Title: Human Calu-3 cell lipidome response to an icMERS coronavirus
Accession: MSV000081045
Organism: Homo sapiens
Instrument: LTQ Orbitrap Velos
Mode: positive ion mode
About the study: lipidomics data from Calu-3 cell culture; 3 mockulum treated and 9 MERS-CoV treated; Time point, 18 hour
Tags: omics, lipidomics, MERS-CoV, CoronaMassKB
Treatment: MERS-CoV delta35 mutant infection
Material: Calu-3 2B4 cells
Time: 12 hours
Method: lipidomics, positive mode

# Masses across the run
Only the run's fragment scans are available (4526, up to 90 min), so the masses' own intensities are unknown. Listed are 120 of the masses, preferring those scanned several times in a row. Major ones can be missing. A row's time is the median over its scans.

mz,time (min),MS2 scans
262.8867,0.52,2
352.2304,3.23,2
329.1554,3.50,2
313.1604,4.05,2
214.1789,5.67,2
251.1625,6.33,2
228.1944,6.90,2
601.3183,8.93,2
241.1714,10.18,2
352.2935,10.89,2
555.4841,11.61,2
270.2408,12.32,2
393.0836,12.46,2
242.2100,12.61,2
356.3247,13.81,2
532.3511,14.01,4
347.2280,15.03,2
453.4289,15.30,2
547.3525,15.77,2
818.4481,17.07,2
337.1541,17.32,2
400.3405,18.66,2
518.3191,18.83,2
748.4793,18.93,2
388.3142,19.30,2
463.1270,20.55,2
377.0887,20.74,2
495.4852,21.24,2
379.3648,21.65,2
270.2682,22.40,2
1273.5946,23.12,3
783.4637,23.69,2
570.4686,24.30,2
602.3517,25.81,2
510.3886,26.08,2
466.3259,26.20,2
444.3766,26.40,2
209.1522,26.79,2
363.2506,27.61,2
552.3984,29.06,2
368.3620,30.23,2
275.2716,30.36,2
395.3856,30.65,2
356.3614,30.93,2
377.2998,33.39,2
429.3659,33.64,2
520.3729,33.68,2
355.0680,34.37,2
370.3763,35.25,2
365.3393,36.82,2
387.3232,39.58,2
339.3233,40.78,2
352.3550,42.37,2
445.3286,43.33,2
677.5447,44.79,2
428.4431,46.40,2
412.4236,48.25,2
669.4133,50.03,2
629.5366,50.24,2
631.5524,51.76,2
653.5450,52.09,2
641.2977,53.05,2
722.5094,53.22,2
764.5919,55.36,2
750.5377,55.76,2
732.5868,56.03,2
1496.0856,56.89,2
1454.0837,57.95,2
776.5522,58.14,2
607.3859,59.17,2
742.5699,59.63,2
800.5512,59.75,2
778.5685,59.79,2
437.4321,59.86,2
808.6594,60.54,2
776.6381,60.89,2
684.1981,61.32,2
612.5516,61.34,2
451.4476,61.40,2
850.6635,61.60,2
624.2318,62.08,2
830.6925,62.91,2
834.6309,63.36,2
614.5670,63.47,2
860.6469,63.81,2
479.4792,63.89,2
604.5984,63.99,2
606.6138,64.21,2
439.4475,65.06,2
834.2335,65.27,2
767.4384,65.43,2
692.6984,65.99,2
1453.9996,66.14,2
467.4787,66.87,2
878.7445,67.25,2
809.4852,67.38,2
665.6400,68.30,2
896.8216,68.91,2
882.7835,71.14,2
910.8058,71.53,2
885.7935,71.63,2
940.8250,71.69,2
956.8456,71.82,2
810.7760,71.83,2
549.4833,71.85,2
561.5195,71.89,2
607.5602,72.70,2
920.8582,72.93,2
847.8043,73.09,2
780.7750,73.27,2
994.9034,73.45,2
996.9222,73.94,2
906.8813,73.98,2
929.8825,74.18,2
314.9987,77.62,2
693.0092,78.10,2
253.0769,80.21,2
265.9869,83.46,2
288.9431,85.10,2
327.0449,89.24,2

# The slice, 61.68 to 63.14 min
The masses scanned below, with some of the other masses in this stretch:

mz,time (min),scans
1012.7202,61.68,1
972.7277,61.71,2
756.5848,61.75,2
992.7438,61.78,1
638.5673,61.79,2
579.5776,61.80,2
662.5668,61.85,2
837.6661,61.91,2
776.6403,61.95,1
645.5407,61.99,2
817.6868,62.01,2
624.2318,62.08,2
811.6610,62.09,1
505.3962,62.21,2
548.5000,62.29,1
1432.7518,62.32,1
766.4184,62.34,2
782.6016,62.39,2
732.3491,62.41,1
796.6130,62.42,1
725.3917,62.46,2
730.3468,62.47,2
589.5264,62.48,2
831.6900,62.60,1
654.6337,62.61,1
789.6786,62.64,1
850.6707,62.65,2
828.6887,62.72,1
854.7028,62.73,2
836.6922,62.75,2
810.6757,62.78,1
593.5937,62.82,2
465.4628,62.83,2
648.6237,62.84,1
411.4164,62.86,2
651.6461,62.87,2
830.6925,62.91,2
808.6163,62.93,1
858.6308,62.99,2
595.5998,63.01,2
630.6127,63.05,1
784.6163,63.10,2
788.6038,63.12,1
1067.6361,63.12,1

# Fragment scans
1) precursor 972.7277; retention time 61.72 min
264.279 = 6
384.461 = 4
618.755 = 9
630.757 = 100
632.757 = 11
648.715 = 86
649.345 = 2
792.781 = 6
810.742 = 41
Composition C54H102NO13+; not identified further. A better scan would help confirm this.

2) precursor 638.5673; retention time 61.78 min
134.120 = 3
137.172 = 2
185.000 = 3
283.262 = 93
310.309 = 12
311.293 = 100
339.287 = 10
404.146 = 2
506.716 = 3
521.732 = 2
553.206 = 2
Ion C39H76NO5+, likely [M+NH4]+ of C39H72O5; structure open. Class: Glycerolipids.
Assigned peaks:
283.262 C18H35O2+
310.309 C20H40NO+
311.293 C20H39O2+
339.287 C21H39O3+

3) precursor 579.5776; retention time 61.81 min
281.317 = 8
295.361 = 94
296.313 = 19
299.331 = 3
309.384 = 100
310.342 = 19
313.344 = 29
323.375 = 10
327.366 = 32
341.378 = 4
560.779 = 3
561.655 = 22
Composition C37H75N2O2+; not identified further. A better scan would help confirm this. Much of the strong signal is not assigned to this ion.

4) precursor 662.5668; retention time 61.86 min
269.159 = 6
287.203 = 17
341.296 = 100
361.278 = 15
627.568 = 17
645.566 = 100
Best ion formula, uncertain: C41H76NO5+. A better scan would help confirm this.

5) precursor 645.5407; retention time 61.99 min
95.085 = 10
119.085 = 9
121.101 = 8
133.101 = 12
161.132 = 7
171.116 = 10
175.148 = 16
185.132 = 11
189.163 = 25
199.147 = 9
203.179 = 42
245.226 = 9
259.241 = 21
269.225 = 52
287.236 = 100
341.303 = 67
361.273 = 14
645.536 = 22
Ion C41H73O5+, likely [M+H]+ of C41H72O5; structure open. Class: Glycerolipids.
Assigned peaks:
95.085 C7H11+
119.085 C9H11+
121.101 C9H13+
133.101 C10H13+
161.132 C12H17+
171.116 C13H15+
175.148 C13H19+
185.132 C14H17+
189.163 C14H21+
199.147 C15H19+
203.179 C15H23+
245.226 C18H29+
259.241 C19H31+
269.225 C20H29+
287.236 C20H31O+
341.303 C21H41O3+
361.273 C23H37O3+
645.536 C41H73O5+ (precursor)

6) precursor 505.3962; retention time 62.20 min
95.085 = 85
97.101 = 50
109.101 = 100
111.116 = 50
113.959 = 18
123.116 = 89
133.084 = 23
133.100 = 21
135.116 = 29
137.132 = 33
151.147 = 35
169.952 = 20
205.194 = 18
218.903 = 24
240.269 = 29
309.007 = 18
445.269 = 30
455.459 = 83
Best ion formula, uncertain: C30H53N2O4+. A better scan would help confirm this.
Assigned peaks:
95.085 C7H11+
97.101 C7H13+
109.101 C8H13+
111.116 C8H15+
123.116 C9H15+
133.100 C10H13+
135.116 C10H15+
137.132 C10H17+
151.147 C11H19+
205.194 C15H25+

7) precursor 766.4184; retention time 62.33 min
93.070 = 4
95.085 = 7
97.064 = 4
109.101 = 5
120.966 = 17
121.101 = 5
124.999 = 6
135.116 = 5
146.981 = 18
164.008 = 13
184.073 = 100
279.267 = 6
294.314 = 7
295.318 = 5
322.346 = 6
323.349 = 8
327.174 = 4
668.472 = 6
Fragments with one fitting formula: 121.101 C9H13+, 95.085 C7H11+.

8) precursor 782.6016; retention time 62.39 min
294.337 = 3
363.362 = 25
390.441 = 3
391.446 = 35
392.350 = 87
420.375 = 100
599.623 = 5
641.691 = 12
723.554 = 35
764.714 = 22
Best ion formula, uncertain: C45H85NO7P+. Class: Glycerophospholipids. A better scan would help confirm this.
Assigned peaks:
363.362 C25H47O+
392.350 C25H46NO2+
723.554 C42H78NO6P+•

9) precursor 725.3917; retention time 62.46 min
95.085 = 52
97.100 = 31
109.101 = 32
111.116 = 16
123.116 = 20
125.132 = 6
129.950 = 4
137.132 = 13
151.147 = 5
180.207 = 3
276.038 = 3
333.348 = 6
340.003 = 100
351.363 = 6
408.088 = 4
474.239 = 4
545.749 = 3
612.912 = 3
Fragments with one fitting formula: 137.132 C10H17+, 125.132 C9H17+, 123.116 C9H15+, 111.116 C8H15+, 109.101 C8H13+, 97.100 C7H13+, 95.085 C7H11+.

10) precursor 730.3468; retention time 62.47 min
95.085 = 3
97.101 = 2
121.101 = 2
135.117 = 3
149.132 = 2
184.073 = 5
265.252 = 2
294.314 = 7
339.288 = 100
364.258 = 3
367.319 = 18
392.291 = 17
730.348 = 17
Tentative formulas, best first: C31H56NO18+ 0.10.

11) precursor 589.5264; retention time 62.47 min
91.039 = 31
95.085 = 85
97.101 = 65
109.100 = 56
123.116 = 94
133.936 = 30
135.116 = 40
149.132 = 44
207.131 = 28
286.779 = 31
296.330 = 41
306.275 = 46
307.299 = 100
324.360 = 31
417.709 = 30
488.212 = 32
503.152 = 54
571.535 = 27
Tentative formulas, best first: C37H69N2O3+ 0.41. Fragments with one fitting formula: 149.132 C11H17+, 135.116 C10H15+, 123.116 C9H15+, 109.100 C8H13+, 97.101 C7H13+, 95.085 C7H11+, 91.039 C3H7O3+.

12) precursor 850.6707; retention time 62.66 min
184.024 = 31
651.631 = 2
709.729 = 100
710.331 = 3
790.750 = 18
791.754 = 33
Best ion formula, uncertain: C48H93NNaO9+. This ion alone may not settle the call.

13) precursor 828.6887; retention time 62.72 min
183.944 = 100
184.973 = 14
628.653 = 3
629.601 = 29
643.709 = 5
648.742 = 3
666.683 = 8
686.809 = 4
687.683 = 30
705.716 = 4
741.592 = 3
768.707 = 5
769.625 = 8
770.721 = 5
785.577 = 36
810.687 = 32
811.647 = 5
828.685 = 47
Best ion formula, uncertain: C48H94NO9+. A better scan would help confirm this.

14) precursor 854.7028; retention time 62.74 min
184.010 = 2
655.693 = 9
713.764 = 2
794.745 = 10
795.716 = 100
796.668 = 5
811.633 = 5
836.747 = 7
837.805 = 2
Best ion formula, uncertain: C50H96NO9+. This ion alone may not settle the call. Much of the strong signal is not assigned to this ion.

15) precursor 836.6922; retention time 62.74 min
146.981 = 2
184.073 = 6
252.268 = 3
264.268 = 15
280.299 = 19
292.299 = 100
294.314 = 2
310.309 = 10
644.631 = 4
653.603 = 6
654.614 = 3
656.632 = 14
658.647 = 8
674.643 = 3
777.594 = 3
Tentatively the lipid HexCer 44:3;O2 (C50H93NO8, [M+H]+).
Assigned peaks:
264.268 C18H34N+
280.299 C19H38N+
292.299 C20H38N+
310.309 C20H40NO+
656.632 C44H82NO2+
658.647 C44H84NO2+

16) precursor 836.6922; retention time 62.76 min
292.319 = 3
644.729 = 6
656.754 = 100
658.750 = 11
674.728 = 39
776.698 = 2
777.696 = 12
Composition C50H94NO8+; not identified further. A better scan would help confirm this. Much of the strong signal is not assigned to this ion.

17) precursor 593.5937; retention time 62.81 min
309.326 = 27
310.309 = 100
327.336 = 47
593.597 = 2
Likely CCCCCCCCCCCCCCCCCC(=O)NCCNC(=O)CCCCCCCCCCCCCCCCC or a close isomer (C38H76N2O2, [M+H]+).
Assigned peaks:
309.326 C20H41N2+
310.309 C20H40NO+
327.336 C20H43N2O+
593.597 C38H77N2O2+ (precursor)

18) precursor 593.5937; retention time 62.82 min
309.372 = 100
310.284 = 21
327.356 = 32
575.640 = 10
Best ion formula, uncertain: C38H77N2O2+. A better scan would help confirm this. Much of the strong signal is not assigned to this ion.

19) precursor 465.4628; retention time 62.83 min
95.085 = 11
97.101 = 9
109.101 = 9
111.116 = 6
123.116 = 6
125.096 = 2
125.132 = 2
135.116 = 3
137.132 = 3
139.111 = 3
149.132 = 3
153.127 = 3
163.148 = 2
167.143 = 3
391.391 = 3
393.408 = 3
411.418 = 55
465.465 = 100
Best ion formula, uncertain: C31H61O2+. This ion alone may not settle the call.
Assigned peaks:
95.085 C7H11+
97.101 C7H13+
109.101 C8H13+
111.116 C8H15+
123.116 C9H15+
125.096 C8H13O+
125.132 C9H17+
135.116 C10H15+
137.132 C10H17+
139.111 C9H15O+
149.132 C11H17+
153.127 C10H17O+
163.148 C12H19+
167.143 C11H19O+
391.391 C27H51O+
393.408 C27H53O+
411.418 C27H55O2+
465.465 C31H61O2+ (precursor)

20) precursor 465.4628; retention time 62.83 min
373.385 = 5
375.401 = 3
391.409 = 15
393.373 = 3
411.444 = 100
Best ion formula, uncertain: C31H61O2+. This ion alone may not settle the call. Much of the strong signal is not assigned to this ion.

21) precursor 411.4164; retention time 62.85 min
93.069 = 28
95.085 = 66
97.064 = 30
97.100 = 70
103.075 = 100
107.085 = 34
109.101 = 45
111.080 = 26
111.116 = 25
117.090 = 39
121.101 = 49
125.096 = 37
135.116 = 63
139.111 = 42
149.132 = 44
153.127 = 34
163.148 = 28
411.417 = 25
Composition C27H55O2+; not identified further.
Assigned peaks:
93.069 C7H9+
95.085 C7H11+
97.064 C6H9O+
97.100 C7H13+
103.075 C5H11O2+
107.085 C8H11+
109.101 C8H13+
111.080 C7H11O+
111.116 C8H15+
117.090 C6H13O2+
121.101 C9H13+
125.096 C8H13O+
135.116 C10H15+
139.111 C9H15O+
149.132 C11H17+
153.127 C10H17O+
163.148 C12H19+
411.417 C27H55O2+ (precursor)

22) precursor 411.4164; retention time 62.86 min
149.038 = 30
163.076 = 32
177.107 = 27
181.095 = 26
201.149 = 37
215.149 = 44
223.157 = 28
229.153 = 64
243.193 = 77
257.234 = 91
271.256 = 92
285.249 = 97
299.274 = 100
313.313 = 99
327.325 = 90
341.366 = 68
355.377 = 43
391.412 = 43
Best ion formula, uncertain: C27H55O2+. A better scan would help confirm this. Much of the strong signal is not assigned to this ion.

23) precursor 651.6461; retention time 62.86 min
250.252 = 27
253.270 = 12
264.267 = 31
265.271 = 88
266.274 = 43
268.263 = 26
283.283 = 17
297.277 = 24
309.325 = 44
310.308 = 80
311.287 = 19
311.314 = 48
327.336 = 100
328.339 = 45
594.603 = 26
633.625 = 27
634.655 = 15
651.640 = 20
Likely inorganic or metal-containing ion. A better scan would help confirm this.

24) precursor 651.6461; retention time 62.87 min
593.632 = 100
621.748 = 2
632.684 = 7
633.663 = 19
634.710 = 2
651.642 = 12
Likely inorganic or metal-containing ion. A better scan would help confirm this.

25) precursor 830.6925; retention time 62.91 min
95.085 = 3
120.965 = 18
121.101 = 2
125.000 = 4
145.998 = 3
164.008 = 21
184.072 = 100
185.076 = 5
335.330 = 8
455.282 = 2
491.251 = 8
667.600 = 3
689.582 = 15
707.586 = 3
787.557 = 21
ether phosphatidylcholine; PC O-40:1; C48H96NO7P; [M+H]+.
Assigned peaks:
184.072 C5H15NO4P+
335.330 C23H43O+
689.582 C40H82O6P+

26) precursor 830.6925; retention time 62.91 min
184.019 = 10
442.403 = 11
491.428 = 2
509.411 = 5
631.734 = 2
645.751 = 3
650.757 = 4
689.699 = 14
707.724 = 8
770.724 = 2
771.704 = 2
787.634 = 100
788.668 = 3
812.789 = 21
Composition C48H97NO7P+; not identified further. A better scan would help confirm this. Much of the strong signal is not assigned to this ion.

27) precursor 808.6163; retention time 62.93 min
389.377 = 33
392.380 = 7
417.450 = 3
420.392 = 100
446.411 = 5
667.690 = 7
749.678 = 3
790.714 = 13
Best ion formula, uncertain: C47H87NO7P+. A better scan would help confirm this.

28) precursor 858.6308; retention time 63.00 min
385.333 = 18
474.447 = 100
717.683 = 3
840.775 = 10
Composition C51H89NO7P+; not identified further. A better scan would help confirm this.

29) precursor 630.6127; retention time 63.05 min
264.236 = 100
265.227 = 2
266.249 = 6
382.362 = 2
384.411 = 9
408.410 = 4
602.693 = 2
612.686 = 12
Best ion formula, uncertain: C42H80NO2+. A better scan would help confirm this. Much of the strong signal is not assigned to this ion.

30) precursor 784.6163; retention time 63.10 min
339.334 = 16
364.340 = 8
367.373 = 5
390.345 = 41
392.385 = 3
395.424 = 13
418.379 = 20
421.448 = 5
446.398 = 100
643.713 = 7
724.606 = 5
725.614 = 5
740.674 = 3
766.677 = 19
Tentatively the lipid PE 40:1 (C45H88NO8P, [M+H-H2O]+). A better scan would help confirm this.
Assigned peaks:
395.424 C27H55O+
446.398 C29H52NO2+

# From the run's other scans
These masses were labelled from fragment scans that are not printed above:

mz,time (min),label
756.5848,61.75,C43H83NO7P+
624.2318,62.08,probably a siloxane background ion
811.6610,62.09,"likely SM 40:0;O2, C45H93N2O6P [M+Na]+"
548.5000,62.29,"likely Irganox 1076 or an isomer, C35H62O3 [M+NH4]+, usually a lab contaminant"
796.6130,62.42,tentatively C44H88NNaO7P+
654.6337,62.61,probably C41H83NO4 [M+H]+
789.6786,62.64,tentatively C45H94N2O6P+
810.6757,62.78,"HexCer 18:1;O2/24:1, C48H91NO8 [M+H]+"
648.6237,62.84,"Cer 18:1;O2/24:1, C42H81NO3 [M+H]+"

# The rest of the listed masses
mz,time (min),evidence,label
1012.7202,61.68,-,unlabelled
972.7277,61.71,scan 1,probably C54H102NO13+
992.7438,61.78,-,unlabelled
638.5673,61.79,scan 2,probably C39H72O5 [M+NH4]+
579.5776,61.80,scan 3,probably C37H75N2O2+ (the spectrum may be mixed)
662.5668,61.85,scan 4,tentatively C41H76NO5+
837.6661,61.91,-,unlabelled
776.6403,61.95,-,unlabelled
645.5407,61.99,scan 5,probably C41H72O5 [M+H]+
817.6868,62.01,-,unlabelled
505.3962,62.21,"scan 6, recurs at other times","tentatively C30H53N2O4+ (perhaps background, or a peak's tail)"
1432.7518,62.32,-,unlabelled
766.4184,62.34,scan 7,unlabelled
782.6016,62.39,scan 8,tentatively C45H85NO7P+
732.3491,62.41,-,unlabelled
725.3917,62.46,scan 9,unlabelled
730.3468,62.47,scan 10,unlabelled
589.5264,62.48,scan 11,unlabelled
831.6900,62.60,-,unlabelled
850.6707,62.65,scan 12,tentatively C48H93NNaO9+
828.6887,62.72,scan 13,tentatively C48H94NO9+
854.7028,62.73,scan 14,tentatively C50H96NO9+ (the spectrum may be mixed)
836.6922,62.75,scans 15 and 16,"tentatively HexCer 44:3;O2, C50H93NO8 [M+H]+"
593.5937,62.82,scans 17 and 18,"likely CCCCCCCCCCCCCCCCCC(=O)NCCNC(=O)CCCCCCCCCCCCCCCCC or an isomer, C38H76N2O2 [M+H]+, usually a lab contaminant"
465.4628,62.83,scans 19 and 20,tentatively C31H61O2+
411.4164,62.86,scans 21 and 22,C27H55O2+
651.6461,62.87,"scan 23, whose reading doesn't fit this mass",unlabelled
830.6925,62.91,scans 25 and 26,"PC O-40:1, C48H96NO7P [M+H]+"
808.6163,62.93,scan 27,tentatively C47H87NO7P+
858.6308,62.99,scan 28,probably C51H89NO7P+
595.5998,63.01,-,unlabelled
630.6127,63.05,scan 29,tentatively C42H80NO2+ (the spectrum may be mixed)
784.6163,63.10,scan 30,"tentatively PE 40:1, C45H88NO8P [M+H-H2O]+"
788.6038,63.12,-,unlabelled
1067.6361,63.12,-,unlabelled